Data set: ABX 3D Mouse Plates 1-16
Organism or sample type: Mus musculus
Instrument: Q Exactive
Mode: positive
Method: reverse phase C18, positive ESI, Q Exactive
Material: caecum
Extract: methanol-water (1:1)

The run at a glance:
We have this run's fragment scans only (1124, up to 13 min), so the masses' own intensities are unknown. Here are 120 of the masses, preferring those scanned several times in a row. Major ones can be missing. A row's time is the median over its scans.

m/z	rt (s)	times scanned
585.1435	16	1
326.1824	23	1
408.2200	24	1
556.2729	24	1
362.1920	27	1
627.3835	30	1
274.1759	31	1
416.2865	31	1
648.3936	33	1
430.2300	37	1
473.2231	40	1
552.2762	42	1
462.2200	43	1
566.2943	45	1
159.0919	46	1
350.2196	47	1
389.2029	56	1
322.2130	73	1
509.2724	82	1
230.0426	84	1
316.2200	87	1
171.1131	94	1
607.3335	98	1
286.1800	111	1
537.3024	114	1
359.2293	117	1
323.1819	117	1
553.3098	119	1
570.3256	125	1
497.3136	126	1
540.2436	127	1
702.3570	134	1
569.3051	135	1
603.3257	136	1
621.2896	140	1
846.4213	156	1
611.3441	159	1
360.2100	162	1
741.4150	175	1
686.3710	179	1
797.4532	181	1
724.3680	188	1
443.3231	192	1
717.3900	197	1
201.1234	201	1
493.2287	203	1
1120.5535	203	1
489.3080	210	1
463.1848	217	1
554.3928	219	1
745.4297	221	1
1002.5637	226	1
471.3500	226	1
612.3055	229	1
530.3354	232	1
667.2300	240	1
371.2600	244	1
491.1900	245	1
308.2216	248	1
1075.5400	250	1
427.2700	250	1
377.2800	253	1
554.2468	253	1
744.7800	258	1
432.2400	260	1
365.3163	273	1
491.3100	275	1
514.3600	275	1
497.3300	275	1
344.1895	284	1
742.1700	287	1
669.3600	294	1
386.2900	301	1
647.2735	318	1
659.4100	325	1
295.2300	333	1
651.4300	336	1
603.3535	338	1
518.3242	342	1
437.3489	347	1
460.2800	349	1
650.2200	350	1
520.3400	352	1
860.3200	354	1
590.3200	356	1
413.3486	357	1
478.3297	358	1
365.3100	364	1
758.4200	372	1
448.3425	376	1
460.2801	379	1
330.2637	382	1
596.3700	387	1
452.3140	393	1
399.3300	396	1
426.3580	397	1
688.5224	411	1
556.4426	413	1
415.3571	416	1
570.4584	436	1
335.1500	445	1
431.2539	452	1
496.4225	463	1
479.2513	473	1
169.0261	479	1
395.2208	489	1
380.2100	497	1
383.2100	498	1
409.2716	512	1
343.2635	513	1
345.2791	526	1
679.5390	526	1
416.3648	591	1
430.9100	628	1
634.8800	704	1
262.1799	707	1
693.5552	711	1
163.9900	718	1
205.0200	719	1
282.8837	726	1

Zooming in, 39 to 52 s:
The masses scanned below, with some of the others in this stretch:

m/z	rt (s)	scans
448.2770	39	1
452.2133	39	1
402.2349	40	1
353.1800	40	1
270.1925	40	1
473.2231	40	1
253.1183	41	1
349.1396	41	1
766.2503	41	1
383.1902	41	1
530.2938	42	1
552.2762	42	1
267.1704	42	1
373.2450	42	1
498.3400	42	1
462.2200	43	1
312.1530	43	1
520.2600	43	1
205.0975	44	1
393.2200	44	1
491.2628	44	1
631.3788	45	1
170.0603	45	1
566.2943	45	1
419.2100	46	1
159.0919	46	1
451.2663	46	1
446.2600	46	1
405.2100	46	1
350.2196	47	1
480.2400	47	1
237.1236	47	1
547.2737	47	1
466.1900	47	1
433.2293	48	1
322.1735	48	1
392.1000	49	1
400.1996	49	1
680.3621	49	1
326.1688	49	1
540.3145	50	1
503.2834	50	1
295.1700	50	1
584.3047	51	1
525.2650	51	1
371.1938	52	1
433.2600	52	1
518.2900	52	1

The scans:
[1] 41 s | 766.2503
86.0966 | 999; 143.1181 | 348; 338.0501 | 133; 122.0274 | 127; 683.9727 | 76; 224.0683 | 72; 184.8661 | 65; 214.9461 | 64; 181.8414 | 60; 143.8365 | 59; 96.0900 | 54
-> Likely formula C27H43N9O13S2 ([M+H]+, ion C27H44N9O13S2+). A better scan would help confirm this. Confidence 0.80.
Assigned peaks:
- 86.0966 C5H12N+
- 122.0274 C3H8NO2S+
- 143.1181 C7H15N2O+

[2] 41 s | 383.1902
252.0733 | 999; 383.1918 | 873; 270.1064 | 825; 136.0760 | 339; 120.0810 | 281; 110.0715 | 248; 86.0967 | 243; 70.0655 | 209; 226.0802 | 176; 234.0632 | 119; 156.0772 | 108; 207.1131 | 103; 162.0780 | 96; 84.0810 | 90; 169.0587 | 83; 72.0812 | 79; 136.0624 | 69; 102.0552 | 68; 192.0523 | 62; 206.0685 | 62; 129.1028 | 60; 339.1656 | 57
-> Best ion formula, uncertain: C15H28N4NaO6+. Confidence 0.69.
Assigned peaks:
- 70.0655 C4H8N+
- 72.0812 C4H10N+
- 84.0810 C5H10N+
- 86.0967 C5H12N+
- 102.0552 C4H8NO2+
- 110.0715 C5H8N3+
- 120.0810 C8H10N+
- 136.0760 C8H10NO+
- 156.0772 C6H10N3O2+
- 169.0587 C5H10N2NaO3+
- 207.1131 C11H15N2O2+
- 226.0802 C7H13N3NaO4+
- 270.1064 C9H17N3NaO5+
- 383.1918 C15H28N4NaO6+ (precursor)

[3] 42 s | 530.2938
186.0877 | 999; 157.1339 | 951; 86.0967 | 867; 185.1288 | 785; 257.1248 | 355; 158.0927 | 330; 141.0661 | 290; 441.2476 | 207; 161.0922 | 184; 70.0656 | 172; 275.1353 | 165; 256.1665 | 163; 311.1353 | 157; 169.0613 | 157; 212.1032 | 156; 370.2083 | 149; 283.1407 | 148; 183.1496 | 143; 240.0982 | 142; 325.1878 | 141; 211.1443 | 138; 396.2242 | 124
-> Likely formula C22H39N7O8 ([M+H]+, ion C22H40N7O8+). A better scan would help confirm this. Confidence 0.90.
Assigned peaks:
- 70.0656 C4H8N+
- 86.0967 C5H12N+
- 141.0661 C6H9N2O2+
- 157.1339 C8H17N2O+
- 158.0927 C6H12N3O2+
- 161.0922 C6H13N2O3+
- 169.0613 C7H9N2O3+
- 183.1496 C10H19N2O+
- 185.1288 C9H17N2O2+
- 186.0877 C7H12N3O3+
- 211.1443 C11H19N2O2+
- 212.1032 C9H14N3O3+
- 240.0982 C10H14N3O4+
- 256.1665 C12H22N3O3+
- 257.1248 C10H17N4O4+
- 275.1353 C10H19N4O5+
- 283.1407 C12H19N4O4+
- 311.1353 C13H19N4O5+
- 325.1878 C15H25N4O4+
- 370.2083 C16H28N5O5+
- 396.2242 C18H30N5O5+

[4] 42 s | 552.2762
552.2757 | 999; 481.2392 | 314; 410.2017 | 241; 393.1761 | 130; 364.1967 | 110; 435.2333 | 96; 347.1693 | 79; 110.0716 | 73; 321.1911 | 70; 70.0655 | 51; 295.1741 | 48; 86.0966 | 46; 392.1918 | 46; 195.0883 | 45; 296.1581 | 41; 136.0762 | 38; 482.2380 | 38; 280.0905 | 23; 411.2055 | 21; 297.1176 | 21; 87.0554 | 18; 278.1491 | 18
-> Comes out with scan 3, and the two masses fit one molecule, C22H39N7O8, as [M+H]+ there and [M+Na]+ here. That would make the ion C22H39N7NaO8+.
Assigned peaks:
- 70.0655 C4H8N+
- 86.0966 C5H12N+
- 87.0554 C3H7N2O+
- 110.0716 C5H8N3+
- 136.0762 C8H10NO+
- 195.0883 C8H11N4O2+
- 280.0905 C10H15N3NaO5+
- 297.1176 C10H18N4NaO5+
- 392.1918 C16H27N5NaO5+
- 435.2333 C18H32N6NaO5+
- 481.2392 C19H34N6NaO7+
- 552.2757 C22H39N7NaO8+ (precursor)

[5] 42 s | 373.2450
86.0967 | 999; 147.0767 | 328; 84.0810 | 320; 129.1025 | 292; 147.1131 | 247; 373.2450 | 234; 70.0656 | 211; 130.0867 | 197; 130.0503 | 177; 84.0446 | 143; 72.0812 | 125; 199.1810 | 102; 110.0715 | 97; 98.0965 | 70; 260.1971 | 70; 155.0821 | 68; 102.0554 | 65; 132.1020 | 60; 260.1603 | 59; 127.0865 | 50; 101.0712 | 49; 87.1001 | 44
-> Tentatively Ile-Ile-Gln, CCC(C)C(N)C(=O)NC(C(=O)NC(CCC(N)=O)C(=O)O)C(C)CC or a related isomer (C17H32N4O5, [M+H]+). Confidence 0.52.
Ranked candidates for C17H32N4O5 [M+H]+:
- Ile-Ile-Gln, CCC(C)C(N)C(=O)NC(C(=O)NC(CCC(N)=O)C(=O)O)C(C)CC (16%)
- Ile-Leu-Gln, CCC(C)C(N)C(=O)NC(CC(C)C)C(=O)NC(CCC(N)=O)C(=O)O (5%)
- Leu-Ile-Gln, CCC(C)C(NC(=O)C(N)CC(C)C)C(=O)NC(CCC(N)=O)C(=O)O (4%)
- Leu-Leu-Gln, CC(C)CC(N)C(=O)NC(CC(C)C)C(=O)NC(CCC(N)=O)C(=O)O (4%)
- other (71%)
Assigned peaks:
- 70.0656 C4H8N+
- 72.0812 C4H10N+
- 84.0446 C4H6NO+
- 84.0810 C5H10N+
- 86.0967 C5H12N+
- 98.0965 C6H12N+
- 101.0712 C4H9N2O+
- 102.0554 C4H8NO2+
- 110.0715 C5H8N3+
- 127.0865 C6H11N2O+
- 130.0503 C5H8NO3+
- 130.0867 C6H12NO2+
- 132.1020 C6H14NO2+
- 147.0767 C5H11N2O3+
- 147.1131 C6H15N2O2+
- 155.0821 C7H11N2O2+
- 199.1810 C11H23N2O+
- 260.1603 C11H22N3O4+
- 260.1971 C12H26N3O3+
- 373.2450 C17H33N4O5+ (precursor)

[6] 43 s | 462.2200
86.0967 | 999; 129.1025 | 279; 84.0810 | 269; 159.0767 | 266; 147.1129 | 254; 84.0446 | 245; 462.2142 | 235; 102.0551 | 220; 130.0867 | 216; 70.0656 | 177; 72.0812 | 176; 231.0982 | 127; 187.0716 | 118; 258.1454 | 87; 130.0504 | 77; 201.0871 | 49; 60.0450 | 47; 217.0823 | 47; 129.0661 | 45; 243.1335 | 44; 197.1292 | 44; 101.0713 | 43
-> Best ion formula, uncertain: C18H32N5O9+. A better scan would help confirm this. Confidence 0.70.
Assigned peaks:
- 60.0450 C2H6NO+
- 70.0656 C4H8N+
- 72.0812 C4H10N+
- 84.0446 C4H6NO+
- 84.0810 C5H10N+
- 86.0967 C5H12N+
- 101.0713 C4H9N2O+
- 102.0551 C4H8NO2+
- 129.0661 C5H9N2O2+
- 130.0504 C5H8NO3+
- 130.0867 C6H12NO2+
- 147.1129 C6H15N2O2+
- 159.0767 C6H11N2O3+
- 187.0716 C7H11N2O4+
- 197.1292 C10H17N2O2+
- 201.0871 C8H13N2O4+
- 217.0823 C8H13N2O5+
- 231.0982 C9H15N2O5+
- 243.1335 C11H19N2O4+
- 258.1454 C11H20N3O4+

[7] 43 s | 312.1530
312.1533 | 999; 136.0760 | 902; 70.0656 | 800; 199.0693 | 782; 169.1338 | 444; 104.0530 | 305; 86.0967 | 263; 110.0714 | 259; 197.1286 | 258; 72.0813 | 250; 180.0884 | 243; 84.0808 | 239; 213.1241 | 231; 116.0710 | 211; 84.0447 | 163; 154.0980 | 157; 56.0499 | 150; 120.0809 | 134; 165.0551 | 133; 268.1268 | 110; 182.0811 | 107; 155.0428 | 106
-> Best ion formula, uncertain: C9H22N5O7+. Possibly formed in the source. Confidence 0.84.
Assigned peaks:
- 56.0499 C3H6N+
- 70.0656 C4H8N+
- 72.0813 C4H10N+
- 84.0447 C4H6NO+
- 84.0808 C5H10N+
- 86.0967 C5H12N+
- 110.0714 C5H8N3+
- 116.0710 C5H10NO2+
- 154.0980 C7H12N3O+
- 180.0884 C7H10N5O+
- 182.0811 C7H10N4O2+•
- 312.1533 C9H22N5O7+ (precursor)

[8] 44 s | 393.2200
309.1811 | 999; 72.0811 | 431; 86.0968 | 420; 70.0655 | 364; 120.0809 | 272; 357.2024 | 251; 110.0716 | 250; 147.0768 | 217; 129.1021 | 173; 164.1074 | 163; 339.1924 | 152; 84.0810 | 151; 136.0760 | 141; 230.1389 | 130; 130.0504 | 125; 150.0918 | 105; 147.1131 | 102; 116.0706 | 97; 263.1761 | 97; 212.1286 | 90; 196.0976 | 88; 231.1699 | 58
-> Small ions: 164.1074 C10H14NO+, 150.0918 C9H12NO+, 147.1131 C6H15N2O2+, 147.0768 C5H11N2O3+, 136.0760 C8H10NO+, 130.0504 C5H8NO3+, 120.0809 C8H10N+, 116.0706 C5H10NO2+, 110.0716 C5H8N3+, 86.0968 C5H12N+, 84.0810 C5H10N+, 72.0811 C4H10N+, 70.0655 C4H8N+. No confident formula. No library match.

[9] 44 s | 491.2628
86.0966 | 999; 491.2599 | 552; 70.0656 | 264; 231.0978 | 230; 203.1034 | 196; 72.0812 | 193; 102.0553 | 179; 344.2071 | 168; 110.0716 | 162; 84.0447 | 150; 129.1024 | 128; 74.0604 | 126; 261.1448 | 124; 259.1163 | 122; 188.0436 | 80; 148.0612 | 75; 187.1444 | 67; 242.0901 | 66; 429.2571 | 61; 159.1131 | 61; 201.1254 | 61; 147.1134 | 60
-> Small ions: 159.1131 C7H15N2O2+, 147.1134 C6H15N2O2+, 110.0716 C5H8N3+, 102.0553 C4H8NO2+, 86.0966 C5H12N+, 84.0447 C4H6NO+, 74.0604 C3H8NO+, 72.0812 C4H10N+, 70.0656 C4H8N+. No confident formula. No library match.

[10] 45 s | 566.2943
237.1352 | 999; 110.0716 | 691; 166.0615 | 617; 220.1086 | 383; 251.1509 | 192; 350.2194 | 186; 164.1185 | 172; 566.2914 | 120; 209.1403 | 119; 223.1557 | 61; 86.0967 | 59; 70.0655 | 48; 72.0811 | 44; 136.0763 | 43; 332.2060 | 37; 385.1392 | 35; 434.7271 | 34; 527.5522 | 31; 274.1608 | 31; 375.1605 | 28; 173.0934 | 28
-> Best ion formula, uncertain: C25H40N7O8+. Confidence 0.75.
Assigned peaks:
- 70.0655 C4H8N+
- 72.0811 C4H10N+
- 86.0967 C5H12N+
- 110.0716 C5H8N3+
- 136.0763 C8H10NO+
- 164.1185 C9H14N3+
- 166.0615 C7H8N3O2+
- 209.1403 C10H17N4O+
- 220.1086 C11H14N3O2+
- 223.1557 C11H19N4O+
- 237.1352 C11H17N4O2+
- 251.1509 C12H19N4O2+
- 566.2914 C25H40N7O8+ (precursor)

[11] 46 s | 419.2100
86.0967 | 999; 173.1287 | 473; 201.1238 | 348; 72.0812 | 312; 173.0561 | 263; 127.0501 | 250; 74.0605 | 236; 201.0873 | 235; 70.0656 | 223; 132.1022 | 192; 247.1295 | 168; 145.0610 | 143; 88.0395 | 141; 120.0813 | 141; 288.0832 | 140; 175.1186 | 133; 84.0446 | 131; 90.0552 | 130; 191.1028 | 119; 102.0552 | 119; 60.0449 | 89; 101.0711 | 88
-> Small ions: 173.1287 C8H17N2O2+, 173.0561 C6H9N2O4+, 145.0610 C5H9N2O3+, 132.1022 C6H14NO2+, 127.0501 C5H7N2O2+, 120.0813 C8H10N+, 102.0552 C4H8NO2+, 101.0711 C4H9N2O+, 90.0552 C3H8NO2+, 88.0395 C3H6NO2+, 86.0967 C5H12N+, 84.0446 C4H6NO+, 74.0605 C3H8NO+, 72.0812 C4H10N+, 70.0656 C4H8N+, 60.0449 C2H6NO+. No confident formula. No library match.

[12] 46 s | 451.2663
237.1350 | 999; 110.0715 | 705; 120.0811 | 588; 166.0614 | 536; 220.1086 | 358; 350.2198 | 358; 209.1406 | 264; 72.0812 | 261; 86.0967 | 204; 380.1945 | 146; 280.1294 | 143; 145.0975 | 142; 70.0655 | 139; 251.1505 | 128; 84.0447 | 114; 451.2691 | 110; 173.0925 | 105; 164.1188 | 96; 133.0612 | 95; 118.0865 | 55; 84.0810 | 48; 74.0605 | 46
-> Best ion formula, uncertain: C21H35N6O5+. Confidence 0.80.
Assigned peaks:
- 70.0655 C4H8N+
- 72.0812 C4H10N+
- 74.0605 C3H8NO+
- 84.0447 C4H6NO+
- 84.0810 C5H10N+
- 86.0967 C5H12N+
- 110.0715 C5H8N3+
- 118.0865 C5H12NO2+
- 120.0811 C8H10N+
- 133.0612 C4H9N2O3+
- 145.0975 C6H13N2O2+
- 164.1188 C9H14N3+
- 166.0614 C7H8N3O2+
- 173.0925 C7H13N2O3+
- 209.1406 C10H17N4O+
- 220.1086 C11H14N3O2+
- 237.1350 C11H17N4O2+
- 251.1505 C12H19N4O2+
- 280.1294 C13H18N3O4+
- 350.2198 C17H28N5O3+
- 380.1945 C17H26N5O5+
- 451.2691 C21H35N6O5+ (precursor)

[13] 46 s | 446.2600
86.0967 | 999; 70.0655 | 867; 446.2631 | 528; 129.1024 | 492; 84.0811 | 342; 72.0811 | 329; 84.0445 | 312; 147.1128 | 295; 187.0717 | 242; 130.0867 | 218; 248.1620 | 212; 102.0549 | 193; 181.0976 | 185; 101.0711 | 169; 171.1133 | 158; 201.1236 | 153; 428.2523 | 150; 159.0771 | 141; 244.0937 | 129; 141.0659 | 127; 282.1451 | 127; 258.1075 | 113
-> Likely formula C19H35N5O7 ([M+H]+, ion C19H36N5O7+). A better scan would help confirm this. Confidence 0.77.
Assigned peaks:
- 70.0655 C4H8N+
- 72.0811 C4H10N+
- 84.0445 C4H6NO+
- 84.0811 C5H10N+
- 86.0967 C5H12N+
- 101.0711 C4H9N2O+
- 102.0549 C4H8NO2+
- 130.0867 C6H12NO2+
- 141.0659 C6H9N2O2+
- 147.1128 C6H15N2O2+
- 159.0771 C6H11N2O3+
- 171.1133 C8H15N2O2+
- 181.0976 C9H13N2O2+
- 187.0717 C7H11N2O4+
- 201.1236 C9H17N2O3+
- 244.0937 C9H14N3O5+
- 282.1451 C13H20N3O4+
- 428.2523 C19H34N5O6+
- 446.2631 C19H36N5O7+ (precursor)

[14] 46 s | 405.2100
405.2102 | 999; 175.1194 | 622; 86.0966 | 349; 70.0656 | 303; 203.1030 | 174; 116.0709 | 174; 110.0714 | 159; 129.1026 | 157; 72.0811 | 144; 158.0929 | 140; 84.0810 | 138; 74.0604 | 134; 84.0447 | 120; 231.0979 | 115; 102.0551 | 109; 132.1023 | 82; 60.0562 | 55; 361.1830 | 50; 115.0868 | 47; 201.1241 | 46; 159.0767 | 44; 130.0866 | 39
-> Likely formula C15H28N6O7 ([M+H]+, ion C15H29N6O7+). Confidence 0.90. Class: Polypeptides.
Ranked candidates for C15H28N6O7 [M+H]+:
- Thr-Glu-Arg, CC(O)C(N)C(=O)NC(CCC(=O)O)C(=O)NC(CCCN=C(N)N)C(=O)O (50%)
- other (50%)
Assigned peaks:
- 70.0656 C4H8N+
- 72.0811 C4H10N+
- 74.0604 C3H8NO+
- 84.0447 C4H6NO+
- 84.0810 C5H10N+
- 86.0966 C5H12N+
- 102.0551 C4H8NO2+
- 110.0714 C5H8N3+
- 115.0868 C5H11N2O+
- 116.0709 C5H10NO2+
- 130.0866 C6H12NO2+
- 132.1023 C6H14NO2+
- 158.0929 C6H12N3O2+
- 159.0767 C6H11N2O3+
- 175.1194 C6H15N4O2+
- 201.1241 C9H17N2O3+
- 203.1030 C8H15N2O4+
- 231.0979 C9H15N2O5+
- 361.1830 C13H25N6O6+
- 405.2102 C15H29N6O7+ (precursor)

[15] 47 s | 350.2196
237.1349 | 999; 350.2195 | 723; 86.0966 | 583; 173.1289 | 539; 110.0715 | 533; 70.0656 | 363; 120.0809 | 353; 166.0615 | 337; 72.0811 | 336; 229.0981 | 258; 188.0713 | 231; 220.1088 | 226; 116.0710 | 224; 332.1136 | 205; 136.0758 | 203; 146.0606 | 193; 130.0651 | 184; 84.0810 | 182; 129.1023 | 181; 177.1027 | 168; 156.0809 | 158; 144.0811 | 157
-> Best ion formula, uncertain: C17H28N5O3+. Confidence 0.74.
Assigned peaks:
- 70.0656 C4H8N+
- 72.0811 C4H10N+
- 84.0810 C5H10N+
- 86.0966 C5H12N+
- 110.0715 C5H8N3+
- 116.0710 C5H10NO2+
- 120.0809 C8H10N+
- 130.0651 C9H8N+
- 136.0758 C8H10NO+
- 144.0811 C10H10N+
- 146.0606 C9H8NO+
- 156.0809 C11H10N+
- 166.0615 C7H8N3O2+
- 173.1289 C8H17N2O2+
- 177.1027 C10H13N2O+
- 188.0713 C11H10NO2+
- 220.1088 C11H14N3O2+
- 237.1349 C11H17N4O2+
- 350.2195 C17H28N5O3+ (precursor)

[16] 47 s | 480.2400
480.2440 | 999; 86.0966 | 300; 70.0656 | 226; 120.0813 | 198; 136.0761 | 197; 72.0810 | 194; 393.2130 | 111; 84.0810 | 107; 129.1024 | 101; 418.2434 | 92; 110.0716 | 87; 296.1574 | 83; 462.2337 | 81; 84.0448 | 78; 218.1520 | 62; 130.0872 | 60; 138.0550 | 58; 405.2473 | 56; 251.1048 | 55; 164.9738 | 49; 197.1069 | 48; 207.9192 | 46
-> Small ions: 138.0550 C7H8NO2+, 136.0761 C8H10NO+, 130.0872 C6H12NO2+, 120.0813 C8H10N+, 110.0716 C5H8N3+, 86.0966 C5H12N+, 84.0810 C5H10N+, 84.0448 C4H6NO+, 72.0810 C4H10N+, 70.0656 C4H8N+. No confident formula. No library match.

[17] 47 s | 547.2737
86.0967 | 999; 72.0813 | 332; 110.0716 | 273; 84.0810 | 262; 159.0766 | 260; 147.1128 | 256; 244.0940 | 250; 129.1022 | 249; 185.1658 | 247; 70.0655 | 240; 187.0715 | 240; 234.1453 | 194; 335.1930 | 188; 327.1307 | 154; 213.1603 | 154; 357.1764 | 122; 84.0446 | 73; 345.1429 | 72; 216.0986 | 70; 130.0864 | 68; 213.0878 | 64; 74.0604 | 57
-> Small ions: 159.0766 C6H11N2O3+, 147.1128 C6H15N2O2+, 130.0864 C6H12NO2+, 110.0716 C5H8N3+, 86.0967 C5H12N+, 84.0810 C5H10N+, 84.0446 C4H6NO+, 74.0604 C3H8NO+, 72.0813 C4H10N+, 70.0655 C4H8N+. No confident formula. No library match.

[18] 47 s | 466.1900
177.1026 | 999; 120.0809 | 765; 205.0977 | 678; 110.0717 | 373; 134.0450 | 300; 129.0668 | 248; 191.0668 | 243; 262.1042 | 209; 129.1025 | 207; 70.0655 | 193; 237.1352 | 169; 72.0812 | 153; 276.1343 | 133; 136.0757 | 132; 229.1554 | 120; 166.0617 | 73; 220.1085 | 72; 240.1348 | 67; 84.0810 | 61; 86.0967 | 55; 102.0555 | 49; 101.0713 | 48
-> Small ions: 136.0757 C8H10NO+, 120.0809 C8H10N+, 110.0717 C5H8N3+, 86.0967 C5H12N+, 84.0810 C5H10N+, 72.0812 C4H10N+, 70.0655 C4H8N+. No confident formula. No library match.

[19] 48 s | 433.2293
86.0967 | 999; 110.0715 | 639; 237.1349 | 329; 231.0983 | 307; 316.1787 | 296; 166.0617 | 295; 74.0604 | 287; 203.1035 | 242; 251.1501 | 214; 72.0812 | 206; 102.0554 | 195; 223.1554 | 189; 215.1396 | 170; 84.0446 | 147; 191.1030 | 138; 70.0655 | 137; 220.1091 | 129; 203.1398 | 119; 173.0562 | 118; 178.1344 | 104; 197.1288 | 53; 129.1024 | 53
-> Best ion formula, uncertain: C18H33N4O8+. Confidence 0.69.
Assigned peaks:
- 70.0655 C4H8N+
- 72.0812 C4H10N+
- 74.0604 C3H8NO+
- 84.0446 C4H6NO+
- 86.0967 C5H12N+
- 102.0554 C4H8NO2+
- 110.0715 C5H8N3+
- 166.0617 C7H8N3O2+
- 173.0562 C6H9N2O4+
- 178.1344 C10H16N3+
- 191.1030 C7H15N2O4+
- 197.1288 C10H17N2O2+
- 203.1035 C8H15N2O4+
- 203.1398 C9H19N2O3+
- 215.1396 C10H19N2O3+
- 220.1091 C11H14N3O2+
- 223.1554 C11H19N4O+
- 231.0983 C9H15N2O5+
- 237.1349 C11H17N4O2+

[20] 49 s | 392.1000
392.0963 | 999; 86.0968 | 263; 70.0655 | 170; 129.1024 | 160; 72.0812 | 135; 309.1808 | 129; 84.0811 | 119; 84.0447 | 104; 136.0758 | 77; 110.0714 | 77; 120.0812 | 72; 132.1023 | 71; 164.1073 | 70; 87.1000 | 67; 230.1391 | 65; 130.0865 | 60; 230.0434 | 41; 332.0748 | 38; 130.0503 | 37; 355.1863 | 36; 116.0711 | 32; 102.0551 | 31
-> Small ions: 164.1073 C10H14NO+, 136.0758 C8H10NO+, 132.1023 C6H14NO2+, 130.0865 C6H12NO2+, 130.0503 C5H8NO3+, 120.0812 C8H10N+, 116.0711 C5H10NO2+, 110.0714 C5H8N3+, 102.0551 C4H8NO2+, 86.0968 C5H12N+, 84.0811 C5H10N+, 84.0447 C4H6NO+, 72.0812 C4H10N+, 70.0655 C4H8N+. No confident formula. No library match.

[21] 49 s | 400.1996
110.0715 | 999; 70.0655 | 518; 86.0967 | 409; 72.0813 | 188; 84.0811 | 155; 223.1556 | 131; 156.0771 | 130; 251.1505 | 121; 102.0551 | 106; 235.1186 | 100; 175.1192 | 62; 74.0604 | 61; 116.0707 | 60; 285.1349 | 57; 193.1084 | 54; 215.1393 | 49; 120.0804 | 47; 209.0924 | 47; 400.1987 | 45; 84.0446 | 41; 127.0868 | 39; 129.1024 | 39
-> Tentatively O=C(O)C(Cc1ccccc1)NC(=O)C(Cc1cnc[nH]1)NC(=O)C1CCCN1 or a related isomer (C20H25N5O4, [M+H]+). A better scan would help confirm this. Confidence 0.62.
Assigned peaks:
- 70.0655 C4H8N+
- 72.0813 C4H10N+
- 74.0604 C3H8NO+
- 84.0446 C4H6NO+
- 84.0811 C5H10N+
- 86.0967 C5H12N+
- 102.0551 C4H8NO2+
- 110.0715 C5H8N3+
- 116.0707 C5H10NO2+
- 120.0804 C8H10N+
- 156.0771 C6H10N3O2+
- 175.1192 C6H15N4O2+
- 193.1084 C9H13N4O+
- 209.0924 C10H13N2O3+
- 215.1393 C10H19N2O3+
- 223.1556 C11H19N4O+
- 235.1186 C11H15N4O2+
- 251.1505 C12H19N4O2+
- 285.1349 C15H17N4O2+
- 400.1987 C20H26N5O4+ (precursor)

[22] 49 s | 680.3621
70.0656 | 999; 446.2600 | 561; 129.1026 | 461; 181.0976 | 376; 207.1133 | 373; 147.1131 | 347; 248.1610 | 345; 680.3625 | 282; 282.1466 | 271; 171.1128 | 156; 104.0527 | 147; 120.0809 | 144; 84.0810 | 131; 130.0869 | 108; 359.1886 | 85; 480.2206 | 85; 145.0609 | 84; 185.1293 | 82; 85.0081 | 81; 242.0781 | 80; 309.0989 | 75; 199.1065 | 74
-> Likely formula C31H49N7O10 ([M+H]+, ion C31H50N7O10+). Confidence 0.94. Class: Polypeptides.
Ranked candidates for C31H49N7O10 [M+H]+:
- CC(O)C(NC(=O)C(NC(=O)C1CCCN1C(=O)C(Cc1ccccc1)NC(=O)C(N)CO)C(C)O)C(=O)NC(CCCCN)C(=O)O (in silico) (19%)
- other (81%)
Assigned peaks:
- 70.0656 C4H8N+
- 84.0810 C5H10N+
- 120.0809 C8H10N+
- 130.0869 C6H12NO2+
- 145.0609 C5H9N2O3+
- 147.1131 C6H15N2O2+
- 171.1128 C8H15N2O2+
- 181.0976 C9H13N2O2+
- 185.1293 C9H17N2O2+
- 207.1133 C11H15N2O2+
- 248.1610 C10H22N3O4+
- 282.1466 C14H16N7+
- 309.0989 C16H13N4O3+
- 446.2600 C19H36N5O7+
- 480.2206 C20H30N7O7+
- 680.3625 C31H50N7O10+ (precursor)

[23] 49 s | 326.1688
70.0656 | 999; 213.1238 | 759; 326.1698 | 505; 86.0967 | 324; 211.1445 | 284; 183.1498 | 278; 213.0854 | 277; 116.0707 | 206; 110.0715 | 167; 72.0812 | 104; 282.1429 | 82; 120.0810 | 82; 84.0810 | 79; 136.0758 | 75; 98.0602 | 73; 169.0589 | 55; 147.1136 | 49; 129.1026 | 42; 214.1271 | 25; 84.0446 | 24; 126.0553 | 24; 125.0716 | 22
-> Likely formula C13H25N3O5 ([M+Na]+, ion C13H25N3NaO5+). Confidence 0.72.
Assigned peaks:
- 70.0656 C4H8N+
- 72.0812 C4H10N+
- 84.0810 C5H10N+
- 86.0967 C5H12N+
- 98.0602 C5H8NO+
- 110.0715 C5H8N3+
- 116.0707 C5H10NO2+
- 120.0810 C8H10N+
- 136.0758 C8H10NO+
- 147.1136 C6H15N2O2+
- 169.0589 C5H10N2NaO3+
- 183.1498 C10H19N2O+
- 211.1445 C11H19N2O2+
- 213.0854 C7H14N2NaO4+
- 213.1238 C10H17N2O3+
- 282.1429 C11H21N3NaO4+
- 326.1698 C13H25N3NaO5+ (precursor)

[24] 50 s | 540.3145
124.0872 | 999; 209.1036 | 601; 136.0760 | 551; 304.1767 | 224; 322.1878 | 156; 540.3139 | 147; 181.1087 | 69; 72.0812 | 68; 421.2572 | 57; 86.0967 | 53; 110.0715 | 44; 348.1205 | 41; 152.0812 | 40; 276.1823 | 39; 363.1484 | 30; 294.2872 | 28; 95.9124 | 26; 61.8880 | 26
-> Likely formula C24H41N7O7 ([M+H]+, ion C24H42N7O7+). Confidence 0.84. Class: Polypeptides. A better scan would help confirm this.
Assigned peaks:
- 72.0812 C4H10N+
- 86.0967 C5H12N+
- 110.0715 C5H8N3+
- 124.0872 C6H10N3+
- 136.0760 C8H10NO+
- 152.0812 C7H10N3O+
- 181.1087 C8H13N4O+
- 209.1036 C9H13N4O2+
- 421.2572 C20H33N6O4+
- 540.3139 C24H42N7O7+ (precursor)

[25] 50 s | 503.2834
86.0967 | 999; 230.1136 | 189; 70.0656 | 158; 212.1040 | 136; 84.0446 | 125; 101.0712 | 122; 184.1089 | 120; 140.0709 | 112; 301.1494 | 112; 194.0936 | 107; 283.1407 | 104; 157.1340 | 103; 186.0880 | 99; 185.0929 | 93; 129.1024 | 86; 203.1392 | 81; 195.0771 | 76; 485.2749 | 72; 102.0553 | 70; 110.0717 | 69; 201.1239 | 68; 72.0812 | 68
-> Likely formula C21H38N6O8 ([M+H]+, ion C21H39N6O8+). Confidence 0.78.
Ranked candidates for C21H38N6O8 [M+H]+:
- CC(C)CC(NC(=O)C(C)NC(=O)C(NC(=O)C(N)CCC(N)=O)C(C)O)C(=O)NC(C)C(=O)O (in silico) (12%)
- other (88%)
Assigned peaks:
- 70.0656 C4H8N+
- 72.0812 C4H10N+
- 84.0446 C4H6NO+
- 86.0967 C5H12N+
- 101.0712 C4H9N2O+
- 102.0553 C4H8NO2+
- 110.0717 C5H8N3+
- 140.0709 C7H10NO2+
- 157.1340 C8H17N2O+
- 184.1089 C8H14N3O2+
- 185.0929 C8H13N2O3+
- 186.0880 C7H12N3O3+
- 194.0936 C9H12N3O2+
- 195.0771 C9H11N2O3+
- 201.1239 C9H17N2O3+
- 203.1392 C9H19N2O3+
- 212.1040 C9H14N3O3+
- 230.1136 C9H16N3O4+
- 283.1407 C12H19N4O4+

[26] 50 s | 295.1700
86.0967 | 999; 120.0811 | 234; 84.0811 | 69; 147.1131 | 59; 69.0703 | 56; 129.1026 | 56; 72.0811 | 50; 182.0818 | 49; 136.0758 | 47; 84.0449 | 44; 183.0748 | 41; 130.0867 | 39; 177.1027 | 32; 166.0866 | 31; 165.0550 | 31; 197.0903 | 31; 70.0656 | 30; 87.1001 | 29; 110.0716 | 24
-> Small ions: 147.1131 C6H15N2O2+, 120.0811 C8H10N+, 86.0967 C5H12N+, 84.0811 C5H10N+, 69.0703 C5H9+. No confident formula. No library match.

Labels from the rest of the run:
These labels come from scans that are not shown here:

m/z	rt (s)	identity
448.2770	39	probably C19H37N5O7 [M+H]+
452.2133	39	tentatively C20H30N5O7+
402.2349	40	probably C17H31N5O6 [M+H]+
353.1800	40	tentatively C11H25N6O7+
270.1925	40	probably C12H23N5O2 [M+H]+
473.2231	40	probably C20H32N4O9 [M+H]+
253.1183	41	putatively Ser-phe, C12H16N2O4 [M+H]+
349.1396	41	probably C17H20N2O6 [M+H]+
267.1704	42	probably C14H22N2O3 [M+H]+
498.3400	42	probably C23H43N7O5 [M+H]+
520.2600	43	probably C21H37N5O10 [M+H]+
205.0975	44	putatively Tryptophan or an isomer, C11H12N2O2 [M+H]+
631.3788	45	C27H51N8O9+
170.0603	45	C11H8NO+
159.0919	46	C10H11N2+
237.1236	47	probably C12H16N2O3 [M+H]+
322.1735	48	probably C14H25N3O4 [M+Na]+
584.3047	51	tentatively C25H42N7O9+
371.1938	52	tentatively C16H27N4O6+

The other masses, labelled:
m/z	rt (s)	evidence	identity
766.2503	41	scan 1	probably C27H43N9O13S2 [M+H]+
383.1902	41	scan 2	tentatively C15H28N4NaO6+
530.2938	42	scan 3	probably C22H39N7O8 [M+H]+
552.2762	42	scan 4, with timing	probably [M+Na]+ of the molecule that gives 530.2938 (C22H39N7O8)
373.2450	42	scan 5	tentatively Ile-Ile-Gln or an isomer, C17H32N4O5 [M+H]+
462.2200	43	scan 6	tentatively C18H32N5O9+
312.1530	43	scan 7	tentatively C9H22N5O7+
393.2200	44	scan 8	unlabelled
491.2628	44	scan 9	unlabelled
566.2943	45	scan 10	tentatively C25H40N7O8+
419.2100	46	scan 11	unlabelled
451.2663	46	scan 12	tentatively C21H35N6O5+
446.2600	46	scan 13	probably C19H35N5O7 [M+H]+
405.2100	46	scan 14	probably C15H28N6O7 [M+H]+
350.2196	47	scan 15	tentatively C17H28N5O3+
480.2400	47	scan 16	unlabelled
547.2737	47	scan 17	unlabelled
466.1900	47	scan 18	unlabelled
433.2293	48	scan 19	tentatively C18H33N4O8+
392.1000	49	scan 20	unlabelled
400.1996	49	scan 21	tentatively O=C(O)C(Cc1ccccc1)NC(=O)C(Cc1cnc[nH]1)NC(=O)C1CCCN1 or an isomer, C20H25N5O4 [M+H]+
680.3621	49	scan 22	probably C31H49N7O10 [M+H]+
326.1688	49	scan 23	probably C13H25N3O5 [M+Na]+
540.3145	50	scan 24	probably C24H41N7O7 [M+H]+
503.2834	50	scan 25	probably C21H38N6O8 [M+H]+
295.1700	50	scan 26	unlabelled
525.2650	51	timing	probably [M+Na]+ of the molecule that gives 503.2834 (C21H38N6O8)
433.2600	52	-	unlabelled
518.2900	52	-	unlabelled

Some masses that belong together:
- At 42 s, 2 masses probably come from one molecule, C22H39N7O8: 530.2938 [M+H]+ and 552.2762 [M+Na]+.
- At 50 s, 2 masses probably come from one molecule, C21H38N6O8: 503.2834 [M+H]+ and 525.2650 [M+Na]+.